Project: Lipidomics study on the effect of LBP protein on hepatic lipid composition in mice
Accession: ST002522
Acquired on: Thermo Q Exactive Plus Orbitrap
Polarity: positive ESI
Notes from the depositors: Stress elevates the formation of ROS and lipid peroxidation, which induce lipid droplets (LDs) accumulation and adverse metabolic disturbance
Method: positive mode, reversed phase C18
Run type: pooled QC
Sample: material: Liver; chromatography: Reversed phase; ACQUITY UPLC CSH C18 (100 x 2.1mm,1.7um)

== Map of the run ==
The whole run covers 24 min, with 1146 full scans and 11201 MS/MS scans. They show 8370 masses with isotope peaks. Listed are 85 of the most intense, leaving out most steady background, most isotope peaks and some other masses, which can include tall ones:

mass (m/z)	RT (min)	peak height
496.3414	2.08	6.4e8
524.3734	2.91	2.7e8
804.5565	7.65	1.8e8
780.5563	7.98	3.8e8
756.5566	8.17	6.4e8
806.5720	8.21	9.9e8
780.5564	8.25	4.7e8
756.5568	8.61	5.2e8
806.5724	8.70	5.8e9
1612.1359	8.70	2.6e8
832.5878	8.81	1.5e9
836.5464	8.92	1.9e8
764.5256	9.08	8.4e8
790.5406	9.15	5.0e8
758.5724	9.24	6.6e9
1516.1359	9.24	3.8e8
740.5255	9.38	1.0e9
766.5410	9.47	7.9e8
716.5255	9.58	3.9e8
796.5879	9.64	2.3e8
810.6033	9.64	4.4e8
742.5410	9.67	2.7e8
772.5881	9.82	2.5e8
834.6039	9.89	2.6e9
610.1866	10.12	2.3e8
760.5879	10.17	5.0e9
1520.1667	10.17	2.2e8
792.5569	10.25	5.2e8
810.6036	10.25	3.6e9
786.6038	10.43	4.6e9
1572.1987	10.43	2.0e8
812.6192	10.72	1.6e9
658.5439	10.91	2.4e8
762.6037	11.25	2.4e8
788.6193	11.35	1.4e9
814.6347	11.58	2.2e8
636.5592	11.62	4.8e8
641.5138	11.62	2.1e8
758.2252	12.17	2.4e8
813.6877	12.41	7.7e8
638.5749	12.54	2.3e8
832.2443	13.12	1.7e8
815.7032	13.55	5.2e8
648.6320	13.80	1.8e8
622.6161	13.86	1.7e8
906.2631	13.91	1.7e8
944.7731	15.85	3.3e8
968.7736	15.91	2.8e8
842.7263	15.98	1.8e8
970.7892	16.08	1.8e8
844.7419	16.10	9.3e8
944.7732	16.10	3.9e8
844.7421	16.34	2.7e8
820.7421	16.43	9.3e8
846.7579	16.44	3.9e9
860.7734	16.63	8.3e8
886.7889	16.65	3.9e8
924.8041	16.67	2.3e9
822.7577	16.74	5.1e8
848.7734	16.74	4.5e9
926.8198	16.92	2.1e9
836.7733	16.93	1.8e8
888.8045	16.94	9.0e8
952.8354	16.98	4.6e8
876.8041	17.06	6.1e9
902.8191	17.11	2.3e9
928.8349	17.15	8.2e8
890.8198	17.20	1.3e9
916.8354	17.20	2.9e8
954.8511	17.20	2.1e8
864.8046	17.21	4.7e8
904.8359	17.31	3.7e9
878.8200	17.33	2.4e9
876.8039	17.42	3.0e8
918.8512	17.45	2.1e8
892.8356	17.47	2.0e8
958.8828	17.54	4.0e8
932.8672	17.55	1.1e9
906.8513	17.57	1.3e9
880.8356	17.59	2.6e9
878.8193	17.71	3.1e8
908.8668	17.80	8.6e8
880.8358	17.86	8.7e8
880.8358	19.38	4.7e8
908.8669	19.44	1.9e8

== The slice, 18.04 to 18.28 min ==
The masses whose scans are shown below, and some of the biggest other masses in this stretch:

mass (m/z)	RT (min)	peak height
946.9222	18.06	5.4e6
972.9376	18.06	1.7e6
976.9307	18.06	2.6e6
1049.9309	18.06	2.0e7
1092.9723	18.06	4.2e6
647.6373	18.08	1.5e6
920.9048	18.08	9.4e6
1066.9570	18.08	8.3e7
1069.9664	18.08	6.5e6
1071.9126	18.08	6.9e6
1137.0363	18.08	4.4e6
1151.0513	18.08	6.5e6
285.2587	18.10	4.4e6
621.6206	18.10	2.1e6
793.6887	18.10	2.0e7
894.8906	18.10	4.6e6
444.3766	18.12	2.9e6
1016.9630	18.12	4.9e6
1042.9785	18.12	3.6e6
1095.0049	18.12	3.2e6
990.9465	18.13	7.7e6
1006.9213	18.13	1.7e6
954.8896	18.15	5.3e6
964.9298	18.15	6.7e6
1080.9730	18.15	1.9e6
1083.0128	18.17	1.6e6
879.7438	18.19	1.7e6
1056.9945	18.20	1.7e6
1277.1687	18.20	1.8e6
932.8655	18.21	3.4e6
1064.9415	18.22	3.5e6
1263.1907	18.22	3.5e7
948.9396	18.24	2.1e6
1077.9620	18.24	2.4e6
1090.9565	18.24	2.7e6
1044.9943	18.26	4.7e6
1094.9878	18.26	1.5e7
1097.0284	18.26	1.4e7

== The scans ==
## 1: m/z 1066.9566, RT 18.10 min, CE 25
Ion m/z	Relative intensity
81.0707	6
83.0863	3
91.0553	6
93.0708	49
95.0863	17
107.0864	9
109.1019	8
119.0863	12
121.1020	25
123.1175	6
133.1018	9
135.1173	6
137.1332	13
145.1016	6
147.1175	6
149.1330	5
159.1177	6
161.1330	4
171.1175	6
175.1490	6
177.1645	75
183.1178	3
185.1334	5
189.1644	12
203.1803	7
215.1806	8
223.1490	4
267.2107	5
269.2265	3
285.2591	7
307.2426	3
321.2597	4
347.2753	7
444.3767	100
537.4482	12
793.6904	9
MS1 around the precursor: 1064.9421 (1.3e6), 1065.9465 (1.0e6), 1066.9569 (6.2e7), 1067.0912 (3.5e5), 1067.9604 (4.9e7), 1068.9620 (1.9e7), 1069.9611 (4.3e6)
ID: Tentative composition C72H124NO4+. This ion alone may not settle the call.
Assigned peaks: 793.6904: C56H89O2+ | 444.3767: C33H48+• | 347.2753: C26H35+ | 285.2591: C21H33+ | 215.1806: C16H23+ | 203.1803: C15H23+ | 189.1644: C14H21+ | 185.1334: C14H17+ | 177.1645: C13H21+ | 175.1490: C13H19+ | 171.1175: C13H15+ | 159.1177: C12H15+ | 149.1330: C11H17+ | 147.1175: C11H15+ | 145.1016: C11H13+ | 137.1332: C10H17+ | 135.1173: C10H15+ | 133.1018: C10H13+ | 123.1175: C9H15+ | 121.1020: C9H13+ | 119.0863: C9H11+ | 109.1019: C8H13+ | 107.0864: C8H11+ | 95.0863: C7H11+ | 93.0708: C7H9+ | 91.0553: C7H7+ | 81.0707: C6H9+

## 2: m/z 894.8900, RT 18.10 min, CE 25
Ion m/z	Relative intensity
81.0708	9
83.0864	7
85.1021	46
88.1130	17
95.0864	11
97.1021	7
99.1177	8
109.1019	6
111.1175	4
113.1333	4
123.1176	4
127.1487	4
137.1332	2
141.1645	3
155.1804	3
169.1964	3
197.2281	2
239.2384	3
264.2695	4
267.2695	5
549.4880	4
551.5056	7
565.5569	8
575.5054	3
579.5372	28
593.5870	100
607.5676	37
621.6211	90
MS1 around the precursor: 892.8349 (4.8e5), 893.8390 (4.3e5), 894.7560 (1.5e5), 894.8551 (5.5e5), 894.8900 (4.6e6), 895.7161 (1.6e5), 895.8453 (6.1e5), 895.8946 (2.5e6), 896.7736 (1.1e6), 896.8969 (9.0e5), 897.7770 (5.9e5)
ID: Composition C57H116NO5+; not identified further.

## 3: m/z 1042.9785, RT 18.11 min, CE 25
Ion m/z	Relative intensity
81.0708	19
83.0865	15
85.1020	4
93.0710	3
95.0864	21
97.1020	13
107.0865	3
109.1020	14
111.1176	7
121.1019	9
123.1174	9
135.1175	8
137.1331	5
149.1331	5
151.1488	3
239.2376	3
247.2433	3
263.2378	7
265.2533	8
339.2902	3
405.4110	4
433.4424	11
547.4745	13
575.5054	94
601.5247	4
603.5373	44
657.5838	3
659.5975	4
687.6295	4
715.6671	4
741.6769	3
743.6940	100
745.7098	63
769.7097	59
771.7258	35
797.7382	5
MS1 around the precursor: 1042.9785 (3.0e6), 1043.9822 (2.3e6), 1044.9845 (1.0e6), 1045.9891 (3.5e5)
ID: Tentative composition C67H128NO6+.
Assigned peaks: 771.7258: C51H95O4+ | 769.7097: C51H93O4+ | 745.7098: C49H93O4+ | 743.6940: C49H91O4+ | 715.6671: C47H87O4+ | 603.5373: C39H71O4+ | 433.4424: C30H57O+ | 405.4110: C28H53O+ | 149.1331: C11H17+ | 137.1331: C10H17+ | 135.1175: C10H15+ | 123.1174: C9H15+ | 121.1019: C9H13+ | 111.1176: C8H15+ | 109.1020: C8H13+ | 97.1020: C7H13+ | 95.0864: C7H11+ | 85.1020: C6H13+ | 83.0865: C6H11+ | 81.0708: C6H9+

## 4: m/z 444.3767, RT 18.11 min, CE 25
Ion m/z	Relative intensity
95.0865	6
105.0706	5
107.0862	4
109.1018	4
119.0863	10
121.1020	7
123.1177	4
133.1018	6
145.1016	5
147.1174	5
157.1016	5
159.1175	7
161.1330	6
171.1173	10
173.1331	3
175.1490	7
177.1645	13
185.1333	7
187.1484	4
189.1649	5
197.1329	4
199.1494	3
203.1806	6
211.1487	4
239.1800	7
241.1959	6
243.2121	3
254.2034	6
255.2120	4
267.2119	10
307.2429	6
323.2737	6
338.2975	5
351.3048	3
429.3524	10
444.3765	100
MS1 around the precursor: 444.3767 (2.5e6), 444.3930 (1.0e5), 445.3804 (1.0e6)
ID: Small ions: 159.1175 C12H15+, 147.1174 C11H15+, 133.1018 C10H13+, 123.1177 C9H15+, 121.1020 C9H13+, 119.0863 C9H11+, 109.1018 C8H13+, 107.0862 C8H11+, 105.0706 C8H9+, 95.0865 C7H11+. Formula: undetermined. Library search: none.

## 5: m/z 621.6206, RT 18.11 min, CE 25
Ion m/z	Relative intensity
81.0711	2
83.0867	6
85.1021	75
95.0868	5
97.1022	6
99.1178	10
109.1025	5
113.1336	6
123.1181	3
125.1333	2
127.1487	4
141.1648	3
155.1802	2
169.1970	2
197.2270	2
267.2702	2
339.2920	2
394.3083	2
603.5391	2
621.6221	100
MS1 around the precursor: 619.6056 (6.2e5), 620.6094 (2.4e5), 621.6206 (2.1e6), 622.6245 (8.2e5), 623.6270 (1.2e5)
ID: Appears at about the same time as scan 2, which has this ion among its fragments, so it may be a piece formed before the scan. Without that clue: The ion is best explained as C41H81O3+.
Assigned peaks: 621.6221: C41H81O3+ precursor | 141.1648: C10H21+ | 127.1487: C9H19+ | 123.1181: C9H15+ | 113.1336: C8H17+ | 109.1025: C8H13+ | 99.1178: C7H15+ | 97.1022: C7H13+ | 95.0868: C7H11+ | 85.1021: C6H13+ | 83.0867: C6H11+

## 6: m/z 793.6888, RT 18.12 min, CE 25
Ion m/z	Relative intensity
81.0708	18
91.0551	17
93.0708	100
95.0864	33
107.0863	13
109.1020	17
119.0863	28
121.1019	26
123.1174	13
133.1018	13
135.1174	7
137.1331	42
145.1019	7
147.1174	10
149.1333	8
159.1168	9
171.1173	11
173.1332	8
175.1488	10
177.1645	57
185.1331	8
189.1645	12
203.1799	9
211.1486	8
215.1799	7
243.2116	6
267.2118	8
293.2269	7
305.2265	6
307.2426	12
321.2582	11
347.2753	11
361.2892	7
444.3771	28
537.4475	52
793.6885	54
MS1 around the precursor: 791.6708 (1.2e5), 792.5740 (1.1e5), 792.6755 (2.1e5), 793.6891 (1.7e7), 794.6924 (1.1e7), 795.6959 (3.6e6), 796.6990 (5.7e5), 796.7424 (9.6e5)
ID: Small ions: 173.1332 C13H17+, 149.1333 C11H17+, 147.1174 C11H15+, 145.1019 C11H13+, 137.1331 C10H17+, 135.1174 C10H15+, 133.1018 C10H13+, 123.1174 C9H15+, 121.1019 C9H13+, 119.0863 C9H11+, 109.1020 C8H13+, 107.0863 C8H11+, 95.0864 C7H11+, 93.0708 C7H9+, 91.0551 C7H7+, 81.0708 C6H9+. Often a marker: 91.0551 (benzyl or tropylium); isomers are possible. Formula: undetermined. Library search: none.

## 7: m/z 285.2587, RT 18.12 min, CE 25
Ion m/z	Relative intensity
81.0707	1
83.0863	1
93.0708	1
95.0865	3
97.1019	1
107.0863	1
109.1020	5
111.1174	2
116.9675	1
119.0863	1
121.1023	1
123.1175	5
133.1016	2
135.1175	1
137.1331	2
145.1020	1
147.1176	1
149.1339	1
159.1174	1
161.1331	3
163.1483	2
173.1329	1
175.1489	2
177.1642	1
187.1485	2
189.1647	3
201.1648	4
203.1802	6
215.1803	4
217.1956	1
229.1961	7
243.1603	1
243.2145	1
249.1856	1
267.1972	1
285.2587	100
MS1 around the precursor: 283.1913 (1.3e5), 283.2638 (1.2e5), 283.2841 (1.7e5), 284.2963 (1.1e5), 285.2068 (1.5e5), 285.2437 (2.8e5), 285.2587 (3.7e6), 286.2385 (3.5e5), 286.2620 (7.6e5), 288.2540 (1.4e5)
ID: Composition C21H33+; not identified further.
Assigned peaks: 285.2587: C21H33+ precursor | 229.1961: C17H25+ (loss of C4H8) | 215.1803: C16H23+ (loss of C5H10) | 203.1802: C15H23+ (loss of C6H10) | 201.1648: C15H21+ (loss of C6H12) | 189.1647: C14H21+ (loss of C7H12) | 177.1642: C13H21+ (loss of C8H12) | 175.1489: C13H19+ (loss of C8H14) | 173.1329: C13H17+ (loss of C8H16) | 161.1331: C12H17+ (loss of C9H16) | 159.1174: C12H15+ (loss of C9H18) | 149.1339: C11H17+ (loss of C10H16) | 147.1176: C11H15+ (loss of C10H18) | 145.1020: C11H13+ (loss of C10H20) | 137.1331: C10H17+ (loss of C11H16) | 135.1175: C10H15+ (loss of C11H18) | 133.1016: C10H13+ (loss of C11H20) | 123.1175: C9H15+ (loss of C12H18) | 121.1023: C9H13+ (loss of C12H20) | 119.0863: C9H11+ (loss of C12H22) | 111.1174: C8H15+ (loss of C13H18) | 109.1020: C8H13+ (loss of C13H20) | 107.0863: C8H11+ (loss of C13H22) | 97.1019: C7H13+ (loss of C14H20) | 95.0865: C7H11+ (loss of C14H22) | 93.0708: C7H9+ (loss of C14H24) | 83.0863: C6H11+ | 81.0707: C6H9+

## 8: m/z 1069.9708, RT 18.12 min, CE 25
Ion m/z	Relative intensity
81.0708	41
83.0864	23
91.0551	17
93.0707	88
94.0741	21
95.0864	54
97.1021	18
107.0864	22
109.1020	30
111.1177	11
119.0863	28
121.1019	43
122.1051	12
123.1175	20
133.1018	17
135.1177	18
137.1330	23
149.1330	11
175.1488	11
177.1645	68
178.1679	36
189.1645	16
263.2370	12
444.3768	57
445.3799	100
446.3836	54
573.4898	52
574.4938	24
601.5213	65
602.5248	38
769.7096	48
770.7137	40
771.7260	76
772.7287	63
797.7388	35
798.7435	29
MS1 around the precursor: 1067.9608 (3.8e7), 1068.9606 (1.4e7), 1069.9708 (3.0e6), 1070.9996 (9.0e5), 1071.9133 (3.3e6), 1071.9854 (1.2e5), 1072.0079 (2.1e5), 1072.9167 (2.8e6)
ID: Small ions: 149.1330 C11H17+, 137.1330 C10H17+, 135.1177 C10H15+, 133.1018 C10H13+, 123.1175 C9H15+, 121.1019 C9H13+, 119.0863 C9H11+, 111.1177 C8H15+, 109.1020 C8H13+, 107.0864 C8H11+, 97.1021 C7H13+, 95.0864 C7H11+, 93.0707 C7H9+, 91.0551 C7H7+, 83.0864 C6H11+, 81.0708 C6H9+. Often a marker: 91.0551 (benzyl or tropylium); isomers are possible. Formula: undetermined. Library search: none.

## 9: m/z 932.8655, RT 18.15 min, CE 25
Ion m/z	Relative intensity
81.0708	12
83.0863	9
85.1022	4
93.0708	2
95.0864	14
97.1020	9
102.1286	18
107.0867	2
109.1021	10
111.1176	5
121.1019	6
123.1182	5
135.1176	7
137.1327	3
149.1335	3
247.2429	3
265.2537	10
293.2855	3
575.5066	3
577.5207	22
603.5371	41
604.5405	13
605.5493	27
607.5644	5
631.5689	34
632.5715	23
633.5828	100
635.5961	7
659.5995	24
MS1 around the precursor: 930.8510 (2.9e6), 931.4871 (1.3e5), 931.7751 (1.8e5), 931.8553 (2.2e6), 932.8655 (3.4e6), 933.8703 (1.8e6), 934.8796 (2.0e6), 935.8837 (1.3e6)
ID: Composition C59H114NO6+; not identified further.

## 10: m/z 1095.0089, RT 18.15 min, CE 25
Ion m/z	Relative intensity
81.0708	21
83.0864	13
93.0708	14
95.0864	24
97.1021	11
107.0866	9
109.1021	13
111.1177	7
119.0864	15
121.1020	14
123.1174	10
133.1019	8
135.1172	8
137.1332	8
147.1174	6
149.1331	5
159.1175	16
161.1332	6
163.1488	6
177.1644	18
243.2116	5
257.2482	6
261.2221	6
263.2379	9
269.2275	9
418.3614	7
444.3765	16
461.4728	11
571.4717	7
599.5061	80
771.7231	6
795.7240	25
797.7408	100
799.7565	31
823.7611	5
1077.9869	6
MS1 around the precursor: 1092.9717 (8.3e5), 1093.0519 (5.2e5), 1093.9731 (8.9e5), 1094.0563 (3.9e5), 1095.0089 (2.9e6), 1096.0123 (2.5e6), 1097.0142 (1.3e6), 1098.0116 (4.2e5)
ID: Composition C71H132NO6+; not identified further.

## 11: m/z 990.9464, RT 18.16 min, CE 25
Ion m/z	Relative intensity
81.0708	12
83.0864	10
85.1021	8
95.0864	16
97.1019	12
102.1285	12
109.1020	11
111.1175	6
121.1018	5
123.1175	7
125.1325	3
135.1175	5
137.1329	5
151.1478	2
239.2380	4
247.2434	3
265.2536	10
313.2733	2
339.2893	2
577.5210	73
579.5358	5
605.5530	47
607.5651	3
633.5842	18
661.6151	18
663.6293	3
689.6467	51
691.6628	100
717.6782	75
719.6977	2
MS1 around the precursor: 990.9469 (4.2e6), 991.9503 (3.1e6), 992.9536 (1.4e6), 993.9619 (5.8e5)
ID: Composition C63H124NO6+; not identified further.
Assigned peaks: 717.6782: C47H89O4+ | 691.6628: C45H87O4+ | 689.6467: C45H85O4+ | 633.5842: C41H77O4+ | 605.5530: C39H73O4+ | 265.2536: C18H33O+ | 239.2380: C16H31O+ | 137.1329: C10H17+ | 135.1175: C10H15+ | 123.1175: C9H15+ | 121.1018: C9H13+ | 111.1175: C8H15+ | 109.1020: C8H13+ | 97.1019: C7H13+ | 95.0864: C7H11+ | 85.1021: C6H13+ | 83.0864: C6H11+ | 81.0708: C6H9+

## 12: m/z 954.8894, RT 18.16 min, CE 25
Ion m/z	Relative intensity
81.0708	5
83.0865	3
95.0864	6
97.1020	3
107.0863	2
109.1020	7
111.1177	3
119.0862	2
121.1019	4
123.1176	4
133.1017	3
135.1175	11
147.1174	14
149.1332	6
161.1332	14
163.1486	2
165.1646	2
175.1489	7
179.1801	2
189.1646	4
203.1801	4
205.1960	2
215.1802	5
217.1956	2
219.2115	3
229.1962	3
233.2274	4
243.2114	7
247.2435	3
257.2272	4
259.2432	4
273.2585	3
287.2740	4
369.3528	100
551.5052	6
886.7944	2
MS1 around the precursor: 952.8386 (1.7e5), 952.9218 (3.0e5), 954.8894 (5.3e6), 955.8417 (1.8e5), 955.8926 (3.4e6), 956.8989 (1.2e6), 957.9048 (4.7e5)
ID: Small ions: 161.1332 C12H17+, 149.1332 C11H17+, 147.1174 C11H15+, 135.1175 C10H15+, 109.1020 C8H13+, 95.0864 C7H11+, 81.0708 C6H9+. Formula: undetermined. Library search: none.

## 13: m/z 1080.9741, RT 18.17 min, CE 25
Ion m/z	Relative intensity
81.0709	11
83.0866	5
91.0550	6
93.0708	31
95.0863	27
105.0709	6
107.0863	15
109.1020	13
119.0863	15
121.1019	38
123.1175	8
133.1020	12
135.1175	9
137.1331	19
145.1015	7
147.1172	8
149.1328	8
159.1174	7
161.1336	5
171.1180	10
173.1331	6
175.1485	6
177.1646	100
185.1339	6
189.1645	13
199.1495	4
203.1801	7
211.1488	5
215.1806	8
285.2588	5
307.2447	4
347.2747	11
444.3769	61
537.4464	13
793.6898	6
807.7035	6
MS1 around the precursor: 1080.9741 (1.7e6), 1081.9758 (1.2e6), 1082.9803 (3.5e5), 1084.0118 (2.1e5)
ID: Small ions: 171.1180 C13H15+, 159.1174 C12H15+, 137.1331 C10H17+, 135.1175 C10H15+, 133.1020 C10H13+, 123.1175 C9H15+, 121.1019 C9H13+, 119.0863 C9H11+, 109.1020 C8H13+, 107.0863 C8H11+, 105.0709 C8H9+, 95.0863 C7H11+, 93.0708 C7H9+, 91.0550 C7H7+, 81.0709 C6H9+. Formula: undetermined. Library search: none.

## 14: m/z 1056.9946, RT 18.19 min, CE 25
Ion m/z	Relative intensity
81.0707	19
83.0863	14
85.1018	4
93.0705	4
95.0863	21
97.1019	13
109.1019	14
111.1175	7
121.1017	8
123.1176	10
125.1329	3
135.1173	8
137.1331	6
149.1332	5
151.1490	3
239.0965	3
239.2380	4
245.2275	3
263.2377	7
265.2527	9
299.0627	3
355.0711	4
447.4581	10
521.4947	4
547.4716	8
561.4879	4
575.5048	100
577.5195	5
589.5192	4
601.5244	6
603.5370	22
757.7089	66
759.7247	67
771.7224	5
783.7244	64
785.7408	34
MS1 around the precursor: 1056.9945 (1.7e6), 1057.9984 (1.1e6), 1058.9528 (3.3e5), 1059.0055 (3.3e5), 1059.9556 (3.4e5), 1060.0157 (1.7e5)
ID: Small ions: 137.1331 C10H17+, 135.1173 C10H15+, 123.1176 C9H15+, 121.1017 C9H13+, 111.1175 C8H15+, 109.1019 C8H13+, 97.1019 C7H13+, 95.0863 C7H11+, 83.0863 C6H11+, 81.0707 C6H9+. Formula: undetermined. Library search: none.

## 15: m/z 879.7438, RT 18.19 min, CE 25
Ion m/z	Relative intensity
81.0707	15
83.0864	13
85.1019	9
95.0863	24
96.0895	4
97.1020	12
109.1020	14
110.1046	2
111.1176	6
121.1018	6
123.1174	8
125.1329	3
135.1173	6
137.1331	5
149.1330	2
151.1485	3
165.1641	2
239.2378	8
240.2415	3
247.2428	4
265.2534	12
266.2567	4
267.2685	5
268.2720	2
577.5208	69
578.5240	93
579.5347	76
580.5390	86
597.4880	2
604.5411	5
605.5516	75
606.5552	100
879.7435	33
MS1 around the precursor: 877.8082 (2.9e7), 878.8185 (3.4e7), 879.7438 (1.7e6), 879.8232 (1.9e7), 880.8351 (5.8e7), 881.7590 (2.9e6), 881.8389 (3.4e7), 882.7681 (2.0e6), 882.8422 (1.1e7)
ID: Small ions: 137.1331 C10H17+, 135.1173 C10H15+, 123.1174 C9H15+, 121.1018 C9H13+, 111.1176 C8H15+, 109.1020 C8H13+, 97.1020 C7H13+, 95.0863 C7H11+, 85.1019 C6H13+, 83.0864 C6H11+, 81.0707 C6H9+. Formula: undetermined. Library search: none. The spectrum may be mixed.

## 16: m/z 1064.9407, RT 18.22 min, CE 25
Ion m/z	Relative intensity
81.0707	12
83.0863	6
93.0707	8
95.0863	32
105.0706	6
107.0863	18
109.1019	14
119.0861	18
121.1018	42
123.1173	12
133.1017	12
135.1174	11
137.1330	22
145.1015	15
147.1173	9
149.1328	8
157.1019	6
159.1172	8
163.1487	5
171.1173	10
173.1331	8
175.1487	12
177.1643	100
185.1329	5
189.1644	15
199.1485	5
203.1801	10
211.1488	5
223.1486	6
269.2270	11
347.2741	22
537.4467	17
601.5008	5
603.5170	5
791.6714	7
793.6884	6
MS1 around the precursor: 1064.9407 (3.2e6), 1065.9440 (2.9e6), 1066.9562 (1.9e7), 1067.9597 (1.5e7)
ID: Small ions: 157.1019 C12H13+, 147.1173 C11H15+, 137.1330 C10H17+, 135.1174 C10H15+, 133.1017 C10H13+, 123.1173 C9H15+, 121.1018 C9H13+, 119.0861 C9H11+, 109.1019 C8H13+, 107.0863 C8H11+, 105.0706 C8H9+, 95.0863 C7H11+, 93.0707 C7H9+, 83.0863 C6H11+, 81.0707 C6H9+. Formula: undetermined. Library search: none.

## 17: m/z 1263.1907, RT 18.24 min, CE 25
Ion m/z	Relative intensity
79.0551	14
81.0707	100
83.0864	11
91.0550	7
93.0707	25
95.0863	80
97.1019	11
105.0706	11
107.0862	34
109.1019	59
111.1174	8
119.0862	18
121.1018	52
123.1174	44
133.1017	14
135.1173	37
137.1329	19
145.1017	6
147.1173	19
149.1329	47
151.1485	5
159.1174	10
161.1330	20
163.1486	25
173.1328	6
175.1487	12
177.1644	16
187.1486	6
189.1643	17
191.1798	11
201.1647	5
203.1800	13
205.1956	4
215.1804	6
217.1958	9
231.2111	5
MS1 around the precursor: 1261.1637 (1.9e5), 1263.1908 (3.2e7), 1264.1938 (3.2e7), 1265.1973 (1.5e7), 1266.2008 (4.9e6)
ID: Small ions: 159.1174 C12H15+, 147.1173 C11H15+, 145.1017 C11H13+, 137.1329 C10H17+, 135.1173 C10H15+, 133.1017 C10H13+, 123.1174 C9H15+, 121.1018 C9H13+, 119.0862 C9H11+, 111.1174 C8H15+, 109.1019 C8H13+, 107.0862 C8H11+, 105.0706 C8H9+, 97.1019 C7H13+, 95.0863 C7H11+, 93.0707 C7H9+, 91.0550 C7H7+, 83.0864 C6H11+, 81.0707 C6H9+, 79.0551 C6H7+. Formula: undetermined. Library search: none.

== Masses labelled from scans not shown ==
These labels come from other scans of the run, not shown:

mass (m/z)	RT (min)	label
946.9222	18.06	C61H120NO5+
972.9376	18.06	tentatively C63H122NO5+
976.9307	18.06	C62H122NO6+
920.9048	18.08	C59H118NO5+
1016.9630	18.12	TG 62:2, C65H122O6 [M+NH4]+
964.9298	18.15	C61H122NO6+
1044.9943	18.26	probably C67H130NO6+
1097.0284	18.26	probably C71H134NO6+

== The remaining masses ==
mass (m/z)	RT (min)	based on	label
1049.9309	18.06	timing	probably [M+H]+ of the molecule that gives 1066.9570 (tentatively C72H120O4)
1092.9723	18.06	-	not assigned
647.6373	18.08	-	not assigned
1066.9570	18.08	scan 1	tentatively C72H124NO4+, which with 1049.9309 and 1071.9126 fits [M+NH4]+ of C72H120O4
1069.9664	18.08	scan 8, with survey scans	probably an isotope peak of 1066.9570
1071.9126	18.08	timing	probably [M+Na]+ of the molecule that gives 1066.9570 (tentatively C72H120O4)
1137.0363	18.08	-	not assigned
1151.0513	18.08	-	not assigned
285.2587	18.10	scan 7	C21H33+
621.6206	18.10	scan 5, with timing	C41H81O3+, probably an in-source fragment of the molecule that gives 894.8906 (C57H116NO5+)
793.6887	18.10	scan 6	not assigned
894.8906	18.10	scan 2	probably C57H116NO5+
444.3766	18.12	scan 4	not assigned
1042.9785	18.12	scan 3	tentatively C67H128NO6+
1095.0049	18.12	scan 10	probably C71H132NO6+
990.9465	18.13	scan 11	C63H124NO6+
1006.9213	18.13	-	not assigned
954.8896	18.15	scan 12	not assigned
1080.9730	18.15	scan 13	not assigned
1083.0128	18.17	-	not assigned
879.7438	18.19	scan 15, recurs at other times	not assigned (perhaps background, or a peak's tail)
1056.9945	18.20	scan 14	not assigned
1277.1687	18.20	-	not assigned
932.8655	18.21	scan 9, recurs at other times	probably C59H114NO6+ (perhaps background, or a peak's tail)
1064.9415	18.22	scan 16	not assigned
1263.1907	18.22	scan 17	not assigned
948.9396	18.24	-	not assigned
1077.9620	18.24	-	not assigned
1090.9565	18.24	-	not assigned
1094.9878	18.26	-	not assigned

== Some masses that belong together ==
- At 18.08 min, 3 masses probably come from one molecule, C72H120O4: 1066.9570 [M+NH4]+, 1049.9309 [M+H]+ and 1071.9126 [M+Na]+.